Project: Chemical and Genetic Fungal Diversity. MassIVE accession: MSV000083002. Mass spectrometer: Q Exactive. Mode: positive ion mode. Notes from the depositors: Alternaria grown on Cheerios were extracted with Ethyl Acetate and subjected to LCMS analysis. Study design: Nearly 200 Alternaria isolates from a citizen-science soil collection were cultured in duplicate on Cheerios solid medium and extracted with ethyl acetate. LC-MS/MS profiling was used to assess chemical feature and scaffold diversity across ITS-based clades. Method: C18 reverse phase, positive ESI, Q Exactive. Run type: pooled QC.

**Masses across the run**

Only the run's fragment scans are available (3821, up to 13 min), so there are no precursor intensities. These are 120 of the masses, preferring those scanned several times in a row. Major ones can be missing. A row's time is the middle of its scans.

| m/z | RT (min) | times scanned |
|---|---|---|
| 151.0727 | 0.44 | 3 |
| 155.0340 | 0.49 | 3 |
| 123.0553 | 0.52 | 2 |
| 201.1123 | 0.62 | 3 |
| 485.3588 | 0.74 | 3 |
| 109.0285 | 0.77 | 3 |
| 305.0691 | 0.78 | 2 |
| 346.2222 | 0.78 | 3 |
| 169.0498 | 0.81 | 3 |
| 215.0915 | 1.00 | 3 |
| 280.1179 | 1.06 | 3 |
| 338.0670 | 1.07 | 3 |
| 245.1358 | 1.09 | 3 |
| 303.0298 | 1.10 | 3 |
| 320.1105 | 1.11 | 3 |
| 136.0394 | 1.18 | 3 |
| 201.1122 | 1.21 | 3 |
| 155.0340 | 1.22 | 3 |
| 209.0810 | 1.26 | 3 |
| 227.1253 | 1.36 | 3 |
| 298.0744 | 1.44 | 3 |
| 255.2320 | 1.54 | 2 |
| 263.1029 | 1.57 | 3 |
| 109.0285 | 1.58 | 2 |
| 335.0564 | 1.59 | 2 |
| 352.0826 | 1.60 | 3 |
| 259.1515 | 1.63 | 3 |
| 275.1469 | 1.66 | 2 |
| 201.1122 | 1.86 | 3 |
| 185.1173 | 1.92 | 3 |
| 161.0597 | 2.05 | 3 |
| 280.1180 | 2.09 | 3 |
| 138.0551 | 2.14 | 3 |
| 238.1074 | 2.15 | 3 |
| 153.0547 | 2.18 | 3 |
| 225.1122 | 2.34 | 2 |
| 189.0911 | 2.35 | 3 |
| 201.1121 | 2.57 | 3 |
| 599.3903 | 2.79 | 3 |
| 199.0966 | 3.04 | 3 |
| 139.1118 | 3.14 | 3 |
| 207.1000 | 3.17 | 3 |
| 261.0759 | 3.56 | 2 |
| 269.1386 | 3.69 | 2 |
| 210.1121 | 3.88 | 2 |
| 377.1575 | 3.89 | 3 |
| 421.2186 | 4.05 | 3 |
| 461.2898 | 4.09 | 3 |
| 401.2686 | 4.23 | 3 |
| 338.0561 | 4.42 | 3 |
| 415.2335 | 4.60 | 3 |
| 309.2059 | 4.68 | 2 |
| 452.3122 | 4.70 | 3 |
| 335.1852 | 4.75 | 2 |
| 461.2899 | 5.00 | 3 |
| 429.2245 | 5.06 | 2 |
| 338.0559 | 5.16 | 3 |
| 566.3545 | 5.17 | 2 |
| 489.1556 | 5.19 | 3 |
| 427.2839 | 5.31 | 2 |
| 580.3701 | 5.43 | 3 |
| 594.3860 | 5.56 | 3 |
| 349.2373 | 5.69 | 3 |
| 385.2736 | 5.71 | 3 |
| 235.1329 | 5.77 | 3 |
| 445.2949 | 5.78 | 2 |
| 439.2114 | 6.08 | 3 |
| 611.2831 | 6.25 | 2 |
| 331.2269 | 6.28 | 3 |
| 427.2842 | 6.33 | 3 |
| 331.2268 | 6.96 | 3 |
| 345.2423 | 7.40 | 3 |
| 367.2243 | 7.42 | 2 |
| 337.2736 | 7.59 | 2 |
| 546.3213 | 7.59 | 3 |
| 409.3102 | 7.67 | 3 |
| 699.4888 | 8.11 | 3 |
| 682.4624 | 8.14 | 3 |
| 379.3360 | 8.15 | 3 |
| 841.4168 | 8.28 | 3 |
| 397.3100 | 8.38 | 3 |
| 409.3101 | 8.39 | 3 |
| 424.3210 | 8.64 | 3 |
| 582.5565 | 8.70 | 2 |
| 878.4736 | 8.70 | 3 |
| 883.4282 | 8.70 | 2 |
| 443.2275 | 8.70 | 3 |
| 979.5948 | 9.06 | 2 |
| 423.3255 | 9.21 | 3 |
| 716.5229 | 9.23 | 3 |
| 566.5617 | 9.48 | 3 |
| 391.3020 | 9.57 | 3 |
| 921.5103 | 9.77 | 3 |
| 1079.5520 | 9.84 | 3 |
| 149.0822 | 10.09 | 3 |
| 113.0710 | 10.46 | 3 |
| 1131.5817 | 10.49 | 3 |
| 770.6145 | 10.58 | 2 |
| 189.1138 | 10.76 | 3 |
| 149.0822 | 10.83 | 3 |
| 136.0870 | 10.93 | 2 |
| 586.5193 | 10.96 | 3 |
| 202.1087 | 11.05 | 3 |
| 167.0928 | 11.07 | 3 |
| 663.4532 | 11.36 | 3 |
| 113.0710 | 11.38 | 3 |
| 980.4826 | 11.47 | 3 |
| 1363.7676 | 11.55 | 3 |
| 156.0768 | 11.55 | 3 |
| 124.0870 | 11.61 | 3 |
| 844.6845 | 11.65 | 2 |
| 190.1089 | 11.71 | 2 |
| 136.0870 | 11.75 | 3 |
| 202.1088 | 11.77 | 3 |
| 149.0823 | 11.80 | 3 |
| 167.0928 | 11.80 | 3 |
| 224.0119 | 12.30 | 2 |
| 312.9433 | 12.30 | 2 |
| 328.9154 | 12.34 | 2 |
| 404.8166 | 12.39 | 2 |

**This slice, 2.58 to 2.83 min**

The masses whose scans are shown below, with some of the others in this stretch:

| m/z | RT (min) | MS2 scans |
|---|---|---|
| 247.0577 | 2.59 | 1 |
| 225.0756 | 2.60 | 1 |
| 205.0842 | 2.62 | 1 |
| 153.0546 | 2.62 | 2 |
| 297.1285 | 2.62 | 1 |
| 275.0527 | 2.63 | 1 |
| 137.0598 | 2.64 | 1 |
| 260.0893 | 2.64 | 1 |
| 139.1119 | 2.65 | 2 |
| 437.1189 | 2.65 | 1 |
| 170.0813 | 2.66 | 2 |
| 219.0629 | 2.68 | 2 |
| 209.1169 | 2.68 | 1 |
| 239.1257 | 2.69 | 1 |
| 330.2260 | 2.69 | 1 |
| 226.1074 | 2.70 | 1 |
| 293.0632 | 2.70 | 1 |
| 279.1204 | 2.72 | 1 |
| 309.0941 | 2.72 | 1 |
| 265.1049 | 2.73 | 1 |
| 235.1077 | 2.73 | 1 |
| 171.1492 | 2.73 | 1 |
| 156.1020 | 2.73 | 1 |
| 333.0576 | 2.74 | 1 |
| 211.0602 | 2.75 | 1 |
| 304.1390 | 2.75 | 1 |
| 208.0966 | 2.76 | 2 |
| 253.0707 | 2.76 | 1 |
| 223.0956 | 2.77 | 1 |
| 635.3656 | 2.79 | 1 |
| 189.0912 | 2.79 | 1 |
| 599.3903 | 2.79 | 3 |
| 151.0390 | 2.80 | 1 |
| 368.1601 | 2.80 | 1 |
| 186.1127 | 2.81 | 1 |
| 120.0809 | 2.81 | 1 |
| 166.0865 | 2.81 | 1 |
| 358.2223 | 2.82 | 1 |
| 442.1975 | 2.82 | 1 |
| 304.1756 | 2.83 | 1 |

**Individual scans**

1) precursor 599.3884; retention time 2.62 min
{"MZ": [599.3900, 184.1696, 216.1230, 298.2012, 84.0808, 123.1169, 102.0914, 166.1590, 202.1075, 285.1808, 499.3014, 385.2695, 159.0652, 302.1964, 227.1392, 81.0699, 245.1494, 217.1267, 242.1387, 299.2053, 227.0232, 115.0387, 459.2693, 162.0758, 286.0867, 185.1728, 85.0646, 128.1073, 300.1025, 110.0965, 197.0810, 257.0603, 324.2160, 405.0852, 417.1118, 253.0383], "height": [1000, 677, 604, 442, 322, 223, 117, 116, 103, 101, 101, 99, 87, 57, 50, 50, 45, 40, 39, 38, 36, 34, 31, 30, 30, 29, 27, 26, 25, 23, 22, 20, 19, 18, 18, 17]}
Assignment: Best ion formula, uncertain: C31H55N2O9+. Estimated probability 0.67.
Peaks: 599.3900 C31H55N2O9+ precursor; 499.3014 C25H43N2O8+; 459.2693 C22H39N2O8+; 385.2695 C20H37N2O5+; 302.1964 C15H28NO5+; 298.2012 C16H28NO4+; 286.0867 C19H12NO2+; 285.1808 C14H25N2O4+; 245.1494 C11H21N2O4+; 242.1387 C12H20NO4+; 227.1392 C11H19N2O3+; 216.1230 C10H18NO4+; 202.1075 C9H16NO4+; 184.1696 C11H22NO+; 166.1590 C11H20N+; 162.0758 C6H12NO4+; 159.0652 C7H11O4+; 123.1169 C9H15+; 115.0387 C5H7O3+; 102.0914 C5H12NO+; 84.0808 C5H10N+; 81.0699 C6H9+

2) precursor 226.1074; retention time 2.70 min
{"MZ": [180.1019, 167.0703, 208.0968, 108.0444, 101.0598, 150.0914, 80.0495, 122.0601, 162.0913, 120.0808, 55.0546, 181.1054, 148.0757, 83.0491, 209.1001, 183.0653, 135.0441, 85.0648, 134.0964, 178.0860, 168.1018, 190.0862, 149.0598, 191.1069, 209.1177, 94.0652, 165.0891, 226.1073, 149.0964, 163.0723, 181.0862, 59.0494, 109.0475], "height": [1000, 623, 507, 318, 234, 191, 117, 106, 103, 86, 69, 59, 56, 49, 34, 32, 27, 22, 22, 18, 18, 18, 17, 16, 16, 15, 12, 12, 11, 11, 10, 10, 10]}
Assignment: Ion C11H16NO4+, likely [M+H]+ of C11H15NO4; structure open. Estimated probability 0.99.
Peaks: 226.1073 C11H16NO4+ precursor; 208.0968 C11H14NO3+ (H2O lost); 180.1019 C10H14NO2+ (CH2O2 lost); 167.0703 C9H11O3+ (C2H5NO lost); 162.0913 C10H12NO+ (CH2O2 + H2O lost); 150.0914 C9H12NO+ (C2H4O3 lost); 148.0757 C9H10NO+ (C2H6O3 lost); 122.0601 C7H8NO+; 120.0808 C8H10N+; 108.0444 C6H6NO+; 101.0598 C5H9O2+; 83.0491 C5H7O+; 80.0495 C5H6N+; 55.0546 C4H7+
Chance of each structure for C11H15NO4 [M+H]+: 5-[2-formyl-5-(hydroxymethyl)pyrrol-1-yl]pentanoic acid, O=Cc1ccc(CO)n1CCCCC(=O)O (in silico) (11%); none of these (89%)

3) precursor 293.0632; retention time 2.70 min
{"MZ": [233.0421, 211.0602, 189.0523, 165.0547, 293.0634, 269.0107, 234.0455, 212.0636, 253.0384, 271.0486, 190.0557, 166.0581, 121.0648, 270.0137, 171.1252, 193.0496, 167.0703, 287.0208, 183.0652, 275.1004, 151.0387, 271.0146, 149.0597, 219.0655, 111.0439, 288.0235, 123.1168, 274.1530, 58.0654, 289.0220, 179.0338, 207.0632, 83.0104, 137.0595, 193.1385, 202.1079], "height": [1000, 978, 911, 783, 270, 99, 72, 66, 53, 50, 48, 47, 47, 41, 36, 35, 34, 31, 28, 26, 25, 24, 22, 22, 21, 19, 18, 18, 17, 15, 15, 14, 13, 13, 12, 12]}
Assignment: Ion C12H14NaO7+, likely [M+Na]+ of C12H14O7; structure open. Estimated probability 0.97.
Peaks: 293.0634 C12H14NaO7+ precursor; 233.0421 C10H10NaO5+ (C2H4O2 lost); 211.0602 C10H11O5+ (C2H3NaO2 lost); 189.0523 C9H10NaO3+; 165.0547 C9H9O3+; 121.0648 C8H9O+

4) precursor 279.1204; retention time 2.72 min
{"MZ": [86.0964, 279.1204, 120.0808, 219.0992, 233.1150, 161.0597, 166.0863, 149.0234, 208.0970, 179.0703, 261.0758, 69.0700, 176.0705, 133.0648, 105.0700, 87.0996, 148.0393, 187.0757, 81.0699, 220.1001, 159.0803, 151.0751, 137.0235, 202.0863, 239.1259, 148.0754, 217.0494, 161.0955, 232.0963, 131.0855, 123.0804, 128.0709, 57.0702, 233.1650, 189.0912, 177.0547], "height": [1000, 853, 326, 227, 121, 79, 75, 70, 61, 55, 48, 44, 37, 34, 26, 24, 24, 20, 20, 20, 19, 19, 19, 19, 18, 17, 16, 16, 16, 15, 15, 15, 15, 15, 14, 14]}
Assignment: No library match. Formula: undetermined. Neutral losses: CH2O2 to 233.1150, C2H4O2 to 219.0992. Fragments with one fitting formula: 120.0808 C8H10N+, 86.0964 C5H12N+. Possible markers: 120.0808 (phenylalanine immonium), 86.0964 (leucine or isoleucine immonium).

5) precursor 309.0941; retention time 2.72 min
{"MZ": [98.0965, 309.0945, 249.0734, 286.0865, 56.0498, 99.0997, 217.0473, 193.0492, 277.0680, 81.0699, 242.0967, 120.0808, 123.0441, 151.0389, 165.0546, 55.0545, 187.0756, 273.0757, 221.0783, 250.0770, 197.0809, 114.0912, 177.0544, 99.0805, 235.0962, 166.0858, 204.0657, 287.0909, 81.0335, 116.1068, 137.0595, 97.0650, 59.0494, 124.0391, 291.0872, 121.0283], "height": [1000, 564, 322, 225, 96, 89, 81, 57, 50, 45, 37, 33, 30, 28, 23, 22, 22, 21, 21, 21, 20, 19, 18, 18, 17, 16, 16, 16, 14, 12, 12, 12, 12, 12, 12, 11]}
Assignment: Ion C13H18NaO7+, likely [M+Na]+ of C13H18O7; structure open.

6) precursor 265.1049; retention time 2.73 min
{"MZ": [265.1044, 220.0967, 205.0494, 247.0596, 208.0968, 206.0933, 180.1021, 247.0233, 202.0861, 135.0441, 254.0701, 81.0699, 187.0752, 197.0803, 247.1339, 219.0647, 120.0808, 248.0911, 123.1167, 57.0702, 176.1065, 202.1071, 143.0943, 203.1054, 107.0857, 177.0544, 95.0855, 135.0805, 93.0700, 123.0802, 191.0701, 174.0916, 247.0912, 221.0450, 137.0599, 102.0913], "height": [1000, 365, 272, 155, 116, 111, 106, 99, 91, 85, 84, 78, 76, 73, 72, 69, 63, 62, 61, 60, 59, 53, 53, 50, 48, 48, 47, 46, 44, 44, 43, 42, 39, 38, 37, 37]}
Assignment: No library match. Formula: undetermined. Fragments with one fitting formula: 137.0599 C8H9O2+, 135.0805 C9H11O+, 123.1167 C9H15+, 123.0802 C8H11O+, 120.0808 C8H10N+, 107.0857 C8H11+, 102.0913 C5H12NO+, 95.0855 C7H11+, 93.0700 C7H9+, 81.0699 C6H9+, 57.0702 C4H9+. Possible markers: 120.0808 (phenylalanine immonium).

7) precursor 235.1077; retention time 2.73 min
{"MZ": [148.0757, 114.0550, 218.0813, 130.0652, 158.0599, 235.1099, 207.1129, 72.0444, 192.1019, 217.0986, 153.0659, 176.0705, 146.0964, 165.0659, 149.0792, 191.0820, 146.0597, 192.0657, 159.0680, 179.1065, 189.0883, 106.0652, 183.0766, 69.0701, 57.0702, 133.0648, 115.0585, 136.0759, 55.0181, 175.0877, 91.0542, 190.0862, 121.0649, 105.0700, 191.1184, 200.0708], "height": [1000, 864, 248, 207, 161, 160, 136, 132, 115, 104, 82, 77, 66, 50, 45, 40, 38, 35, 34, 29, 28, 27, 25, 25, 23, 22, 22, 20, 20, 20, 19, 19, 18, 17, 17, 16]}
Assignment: Tentatively N-[3-(2-formamidophenyl)-3-oxopropyl]acetamide, CC(=O)NCCC(=O)c1ccccc1NC=O or a related isomer (C12H14N2O3, [M+H]+). Estimated probability 0.50.
Peaks: 235.1099 C12H15N2O3+ precursor; 218.0813 C12H12NO3+ (NH3 lost); 207.1129 C11H15N2O2+ (CO lost); 192.1019 C11H14NO2+ (HNCO lost); 191.0820 C10H11N2O2+ (C2H4O lost); 176.0705 C10H10NO2+ (C2H5NO lost); 165.0659 C8H9N2O2+ (C4H6O lost); 158.0599 C10H8NO+ (C2H7NO2 lost); 153.0659 C7H9N2O2+ (C5H6O lost); 148.0757 C9H10NO+ (C3H5NO2 lost); 146.0964 C10H12N+ (C2H3NO3 lost); 130.0652 C9H8N+; 114.0550 C5H8NO2+; 72.0444 C3H6NO+
Chance of each structure for C12H14N2O3 [M+H]+: N-[3-(2-formamidophenyl)-3-oxopropyl]acetamide, CC(=O)NCCC(=O)c1ccccc1NC=O (38%); none of these (62%)

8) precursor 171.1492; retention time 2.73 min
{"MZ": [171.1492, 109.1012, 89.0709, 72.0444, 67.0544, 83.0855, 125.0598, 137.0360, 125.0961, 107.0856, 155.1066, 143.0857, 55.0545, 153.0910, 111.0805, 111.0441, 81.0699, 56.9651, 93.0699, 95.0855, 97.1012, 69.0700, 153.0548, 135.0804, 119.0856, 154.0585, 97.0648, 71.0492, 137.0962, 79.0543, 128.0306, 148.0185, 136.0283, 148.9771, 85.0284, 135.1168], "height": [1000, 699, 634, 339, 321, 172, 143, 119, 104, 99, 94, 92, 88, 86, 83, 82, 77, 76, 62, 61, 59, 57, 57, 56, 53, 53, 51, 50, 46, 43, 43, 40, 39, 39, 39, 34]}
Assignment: Ion C9H19N2O+, likely [M+H]+ of C9H18N2O; structure open. Estimated probability 0.88.
Peaks: 171.1492 C9H19N2O+ precursor; 125.0961 C8H13O+ (CH6N2 lost); 111.0805 C7H11O+ (C2H8N2 lost); 109.1012 C8H13+ (CH6N2O lost); 107.0856 C8H11+; 97.1012 C7H13+ (C2H6N2O lost); 97.0648 C6H9O+ (C3H10N2 lost); 95.0855 C7H11+ (C2H8N2O lost); 93.0699 C7H9+; 89.0709 C3H9N2O+ (C6H10 lost); 83.0855 C6H11+ (C3H8N2O lost); 81.0699 C6H9+ (C3H10N2O lost); 79.0543 C6H7+; 72.0444 C3H6NO+ (C6H13N lost); 71.0492 C4H7O+; 69.0700 C5H9+; 67.0544 C5H7+; 55.0545 C4H7+

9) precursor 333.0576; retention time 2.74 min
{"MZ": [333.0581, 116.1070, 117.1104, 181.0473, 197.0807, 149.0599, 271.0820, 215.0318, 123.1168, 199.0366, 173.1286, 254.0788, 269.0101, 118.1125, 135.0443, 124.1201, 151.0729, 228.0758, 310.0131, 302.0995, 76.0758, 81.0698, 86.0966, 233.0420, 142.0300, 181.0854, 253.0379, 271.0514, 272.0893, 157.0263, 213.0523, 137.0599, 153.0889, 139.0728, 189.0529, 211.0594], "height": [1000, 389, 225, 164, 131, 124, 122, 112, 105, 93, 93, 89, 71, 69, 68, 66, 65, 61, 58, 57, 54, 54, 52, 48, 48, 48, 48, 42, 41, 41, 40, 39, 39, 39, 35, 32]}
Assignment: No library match. Formula: undetermined. Neutral losses: C6H8O6 to 157.0263. Fragments with one fitting formula: 137.0599 C8H9O2+, 123.1168 C9H15+, 116.1070 C6H14NO+, 86.0966 C5H12N+, 81.0698 C6H9+, 76.0758 C3H10NO+.

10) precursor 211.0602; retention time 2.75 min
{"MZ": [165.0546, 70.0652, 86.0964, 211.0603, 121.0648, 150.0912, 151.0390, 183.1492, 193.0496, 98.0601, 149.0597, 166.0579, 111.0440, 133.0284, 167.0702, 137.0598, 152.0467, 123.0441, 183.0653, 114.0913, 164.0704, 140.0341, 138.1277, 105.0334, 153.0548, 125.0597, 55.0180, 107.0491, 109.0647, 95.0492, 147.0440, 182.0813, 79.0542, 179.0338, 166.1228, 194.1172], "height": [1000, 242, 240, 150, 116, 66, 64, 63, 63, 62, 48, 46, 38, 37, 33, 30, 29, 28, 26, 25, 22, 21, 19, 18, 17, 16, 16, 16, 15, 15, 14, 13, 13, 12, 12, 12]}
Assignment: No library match. Formula: undetermined. Neutral losses: CH2O2 to 165.0546. Fragments with one fitting formula: 121.0648 C8H9O+.

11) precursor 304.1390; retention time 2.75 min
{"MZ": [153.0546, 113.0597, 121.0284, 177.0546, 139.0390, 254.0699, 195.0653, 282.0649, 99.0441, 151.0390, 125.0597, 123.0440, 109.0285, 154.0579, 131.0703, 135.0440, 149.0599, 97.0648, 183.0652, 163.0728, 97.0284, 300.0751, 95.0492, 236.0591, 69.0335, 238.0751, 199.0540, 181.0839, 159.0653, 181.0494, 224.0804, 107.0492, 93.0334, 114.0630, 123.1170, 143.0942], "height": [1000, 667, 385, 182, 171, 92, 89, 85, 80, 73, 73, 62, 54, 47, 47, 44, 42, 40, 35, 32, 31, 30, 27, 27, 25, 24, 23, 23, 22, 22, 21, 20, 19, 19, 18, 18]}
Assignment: Appears at about the same time as scan 5, and together they fit one molecule, C13H18O7, as [M+Na]+ there and [M+NH4]+ here. So this ion is probably C13H22NO7+.
Peaks: 195.0653 C10H11O4+; 177.0546 C10H9O3+; 153.0546 C8H9O3+; 151.0390 C8H7O3+; 149.0599 C9H9O2+; 139.0390 C7H7O3+; 135.0440 C8H7O2+; 131.0703 C6H11O3+; 125.0597 C7H9O2+; 123.0440 C7H7O2+; 121.0284 C7H5O2+; 113.0597 C6H9O2+; 109.0285 C6H5O2+; 99.0441 C5H7O2+; 97.0648 C6H9O+

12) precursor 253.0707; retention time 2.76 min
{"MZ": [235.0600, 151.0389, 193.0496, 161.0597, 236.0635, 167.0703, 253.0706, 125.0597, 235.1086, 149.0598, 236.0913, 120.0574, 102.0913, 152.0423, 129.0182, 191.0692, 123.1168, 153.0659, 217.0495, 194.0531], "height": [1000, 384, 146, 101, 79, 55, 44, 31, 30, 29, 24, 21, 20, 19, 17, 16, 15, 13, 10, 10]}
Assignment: Ion C12H13O6+, likely [M+H]+ of C12H12O6; structure open. Estimated probability 0.99.
Peaks: 253.0706 C12H13O6+ precursor; 235.0600 C12H11O5+ (H2O lost); 193.0496 C10H9O4+ (C2H4O2 lost); 167.0703 C9H11O3+ (C3H2O3 lost); 161.0597 C10H9O2+ (C2H4O4 lost); 151.0389 C8H7O3+
Chance of each structure for C12H12O6 [M+H]+: Cc1cc(O)cc2c1C(=O)CC(O)(CC(=O)O)O2 (in silico) (10%); 5-(2,4-dihydroxy-6-methylphenyl)-3,5-dioxopentanoic acid, Cc1cc(O)cc(O)c1C(=O)CC(=O)CC(=O)O (6%); CC1(O)CC(=O)c2c(CC(=O)O)cc(O)cc2O1 (in silico) (6%); none of these (78%)

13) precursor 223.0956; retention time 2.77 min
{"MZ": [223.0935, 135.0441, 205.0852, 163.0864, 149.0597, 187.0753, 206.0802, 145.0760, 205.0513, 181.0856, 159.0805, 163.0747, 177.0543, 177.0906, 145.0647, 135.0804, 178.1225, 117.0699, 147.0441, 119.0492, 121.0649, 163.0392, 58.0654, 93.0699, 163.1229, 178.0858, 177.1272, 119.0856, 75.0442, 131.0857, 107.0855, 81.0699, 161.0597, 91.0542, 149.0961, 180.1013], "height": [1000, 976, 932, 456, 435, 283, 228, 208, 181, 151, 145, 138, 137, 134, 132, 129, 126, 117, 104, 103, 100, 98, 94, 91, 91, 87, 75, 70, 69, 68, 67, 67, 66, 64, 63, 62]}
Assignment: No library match. Formula: undetermined. Neutral losses: H2O to 205.0852, 2 H2O to 187.0753, C2H2O to 181.0856, CH2O2 + H2O to 159.0805. Fragments with one fitting formula: 149.0961 C10H13O+, 145.0760 C9H9N2+, 135.0804 C9H11O+, 131.0857 C10H11+, 121.0649 C8H9O+, 119.0856 C9H11+, 117.0699 C9H9+, 107.0855 C8H11+, 93.0699 C7H9+, 91.0542 C7H7+, 81.0699 C6H9+, 75.0442 C3H7O2+, 58.0654 C3H8N+.

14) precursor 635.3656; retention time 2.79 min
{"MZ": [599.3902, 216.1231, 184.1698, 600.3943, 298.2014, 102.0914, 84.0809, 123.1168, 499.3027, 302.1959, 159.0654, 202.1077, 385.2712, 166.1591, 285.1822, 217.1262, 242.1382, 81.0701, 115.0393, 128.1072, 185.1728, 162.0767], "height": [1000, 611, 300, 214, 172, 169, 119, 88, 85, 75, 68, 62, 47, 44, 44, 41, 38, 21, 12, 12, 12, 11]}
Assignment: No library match. Formula: undetermined. Neutral losses: HCl to 599.3902. Fragments with one fitting formula: 159.0654 C7H11O4+, 123.1168 C9H15+, 102.0914 C5H12NO+, 84.0809 C5H10N+.

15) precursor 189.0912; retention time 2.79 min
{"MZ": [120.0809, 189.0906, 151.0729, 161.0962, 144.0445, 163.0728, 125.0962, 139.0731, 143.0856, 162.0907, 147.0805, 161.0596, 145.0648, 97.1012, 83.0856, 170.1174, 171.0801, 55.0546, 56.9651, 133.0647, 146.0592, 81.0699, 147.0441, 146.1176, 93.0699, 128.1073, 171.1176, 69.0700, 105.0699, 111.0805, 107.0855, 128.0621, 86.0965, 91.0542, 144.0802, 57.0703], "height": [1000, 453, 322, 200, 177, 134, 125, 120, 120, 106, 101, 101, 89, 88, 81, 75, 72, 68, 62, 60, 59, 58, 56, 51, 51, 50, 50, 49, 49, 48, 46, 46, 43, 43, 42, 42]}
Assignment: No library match. Formula: undetermined. Neutral losses: CO to 161.0962, C2H4 to 161.0596, C2H2O to 147.0805, CH2O2 to 143.0856. Fragments with one fitting formula: 143.0856 C11H11+, 125.0962 C8H13O+, 120.0809 C8H10N+, 93.0699 C7H9+, 83.0856 C6H11+, 81.0699 C6H9+, 55.0546 C4H7+. Possible markers: 120.0809 (phenylalanine immonium).

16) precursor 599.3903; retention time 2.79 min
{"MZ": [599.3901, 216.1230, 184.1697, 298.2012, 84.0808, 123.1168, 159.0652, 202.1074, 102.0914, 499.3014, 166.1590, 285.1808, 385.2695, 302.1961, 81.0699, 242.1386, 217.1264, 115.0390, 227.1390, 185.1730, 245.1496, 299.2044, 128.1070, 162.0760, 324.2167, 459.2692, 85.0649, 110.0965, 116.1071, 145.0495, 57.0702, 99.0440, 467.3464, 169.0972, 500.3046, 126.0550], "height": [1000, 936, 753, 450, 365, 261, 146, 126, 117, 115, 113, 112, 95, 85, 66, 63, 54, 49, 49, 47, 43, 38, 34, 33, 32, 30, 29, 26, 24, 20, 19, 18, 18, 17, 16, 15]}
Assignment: Best ion formula, uncertain: C31H55N2O9+. Estimated probability 0.67.
Peaks: 599.3901 C31H55N2O9+ precursor; 499.3014 C25H43N2O8+; 385.2695 C20H37N2O5+; 302.1961 C15H28NO5+; 298.2012 C16H28NO4+; 285.1808 C14H25N2O4+; 245.1496 C11H21N2O4+; 242.1386 C12H20NO4+; 227.1390 C11H19N2O3+; 216.1230 C10H18NO4+; 202.1074 C9H16NO4+; 184.1697 C11H22NO+; 166.1590 C11H20N+; 159.0652 C7H11O4+; 123.1168 C9H15+; 115.0390 C5H7O3+; 102.0914 C5H12NO+; 84.0808 C5H10N+; 81.0699 C6H9+

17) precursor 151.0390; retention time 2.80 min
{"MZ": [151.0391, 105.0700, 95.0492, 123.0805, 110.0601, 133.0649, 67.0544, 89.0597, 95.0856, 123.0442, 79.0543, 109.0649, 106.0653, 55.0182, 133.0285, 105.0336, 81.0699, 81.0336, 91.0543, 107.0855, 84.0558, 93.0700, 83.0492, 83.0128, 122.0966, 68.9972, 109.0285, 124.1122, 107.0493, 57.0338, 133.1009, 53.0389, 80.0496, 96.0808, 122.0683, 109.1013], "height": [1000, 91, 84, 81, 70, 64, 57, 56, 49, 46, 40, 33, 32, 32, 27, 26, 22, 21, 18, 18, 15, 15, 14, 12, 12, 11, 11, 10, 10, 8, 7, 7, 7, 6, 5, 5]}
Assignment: The ion is C8H7O3+. Possibly formed in the source.

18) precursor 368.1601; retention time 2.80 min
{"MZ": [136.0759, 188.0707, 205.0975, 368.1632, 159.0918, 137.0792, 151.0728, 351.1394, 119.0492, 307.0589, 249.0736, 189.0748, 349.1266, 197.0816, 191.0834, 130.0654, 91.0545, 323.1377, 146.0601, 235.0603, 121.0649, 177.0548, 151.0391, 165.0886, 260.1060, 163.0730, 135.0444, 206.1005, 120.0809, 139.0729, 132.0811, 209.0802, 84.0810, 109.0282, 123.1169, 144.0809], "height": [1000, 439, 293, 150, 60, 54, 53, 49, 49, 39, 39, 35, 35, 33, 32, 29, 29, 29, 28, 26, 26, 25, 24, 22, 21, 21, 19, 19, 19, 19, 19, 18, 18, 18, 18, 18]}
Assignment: Likely YW dipeptide, NC(Cc1ccc(O)cc1)C(=O)NC(Cc1c[nH]c2ccccc12)C(=O)O or a close isomer (C20H21N3O4, [M+H]+). Estimated probability 0.73.
Peaks: 368.1632 C20H22N3O4+ precursor; 205.0975 C11H13N2O2+; 188.0707 C11H10NO2+; 159.0918 C10H11N2+; 136.0759 C8H10NO+; 119.0492 C8H7O+

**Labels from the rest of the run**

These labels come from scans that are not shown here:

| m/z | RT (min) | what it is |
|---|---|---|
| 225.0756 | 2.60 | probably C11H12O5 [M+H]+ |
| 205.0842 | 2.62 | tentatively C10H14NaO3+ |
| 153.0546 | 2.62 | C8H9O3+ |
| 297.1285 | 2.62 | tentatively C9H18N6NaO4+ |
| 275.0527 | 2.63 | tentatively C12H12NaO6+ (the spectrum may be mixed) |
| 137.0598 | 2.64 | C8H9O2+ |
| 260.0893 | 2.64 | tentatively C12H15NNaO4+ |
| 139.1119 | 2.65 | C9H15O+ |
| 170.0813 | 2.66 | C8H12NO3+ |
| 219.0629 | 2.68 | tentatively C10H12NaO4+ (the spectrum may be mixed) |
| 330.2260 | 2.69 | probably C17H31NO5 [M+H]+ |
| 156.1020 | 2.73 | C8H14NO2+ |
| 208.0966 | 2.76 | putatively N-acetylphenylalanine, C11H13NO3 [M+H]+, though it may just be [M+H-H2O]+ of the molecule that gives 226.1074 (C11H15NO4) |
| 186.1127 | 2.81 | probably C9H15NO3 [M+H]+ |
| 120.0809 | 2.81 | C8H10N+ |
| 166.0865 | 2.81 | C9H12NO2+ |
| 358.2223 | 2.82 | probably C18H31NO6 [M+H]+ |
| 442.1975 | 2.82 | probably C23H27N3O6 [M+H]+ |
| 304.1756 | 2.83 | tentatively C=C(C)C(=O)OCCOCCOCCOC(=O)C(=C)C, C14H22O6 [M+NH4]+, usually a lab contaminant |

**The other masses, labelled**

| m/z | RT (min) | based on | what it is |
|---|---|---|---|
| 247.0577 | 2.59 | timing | probably [M+Na]+ of the molecule that gives 225.0756 (C11H12O5) |
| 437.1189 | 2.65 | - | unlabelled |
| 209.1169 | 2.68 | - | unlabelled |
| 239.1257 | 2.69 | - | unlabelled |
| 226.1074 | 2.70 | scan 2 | probably C11H15NO4 [M+H]+ |
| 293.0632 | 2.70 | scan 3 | probably C12H14O7 [M+Na]+ |
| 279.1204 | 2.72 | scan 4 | unlabelled |
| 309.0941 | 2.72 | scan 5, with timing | probably [M+Na]+ of the molecule that gives 304.1390 (C13H18O7) |
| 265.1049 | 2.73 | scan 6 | unlabelled |
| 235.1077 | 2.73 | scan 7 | tentatively N-[3-(2-formamidophenyl)-3-oxopropyl]acetamide or an isomer, C12H14N2O3 [M+H]+ |
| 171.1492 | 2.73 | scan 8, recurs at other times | probably C9H18N2O [M+H]+ (perhaps background, or a peak's tail) |
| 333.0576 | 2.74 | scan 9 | unlabelled |
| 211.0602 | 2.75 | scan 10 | unlabelled |
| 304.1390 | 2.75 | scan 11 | probably C13H18O7 [M+NH4]+ |
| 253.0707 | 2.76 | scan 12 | probably C12H12O6 [M+H]+ |
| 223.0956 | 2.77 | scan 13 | unlabelled |
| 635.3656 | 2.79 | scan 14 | unlabelled |
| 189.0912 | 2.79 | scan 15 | unlabelled |
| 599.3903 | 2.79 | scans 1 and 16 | tentatively C31H55N2O9+ |
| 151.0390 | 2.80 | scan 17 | probably C8H7O3+ |
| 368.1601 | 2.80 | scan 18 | likely YW dipeptide or an isomer, C20H21N3O4 [M+H]+ |

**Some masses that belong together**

- At 2.60 min, 2 masses probably come from one molecule, C11H12O5: 225.0756 [M+H]+ and 247.0577 [M+Na]+.
- At 2.75 min, 2 masses probably come from one molecule, C13H18O7: 304.1390 [M+NH4]+ and 309.0941 [M+Na]+.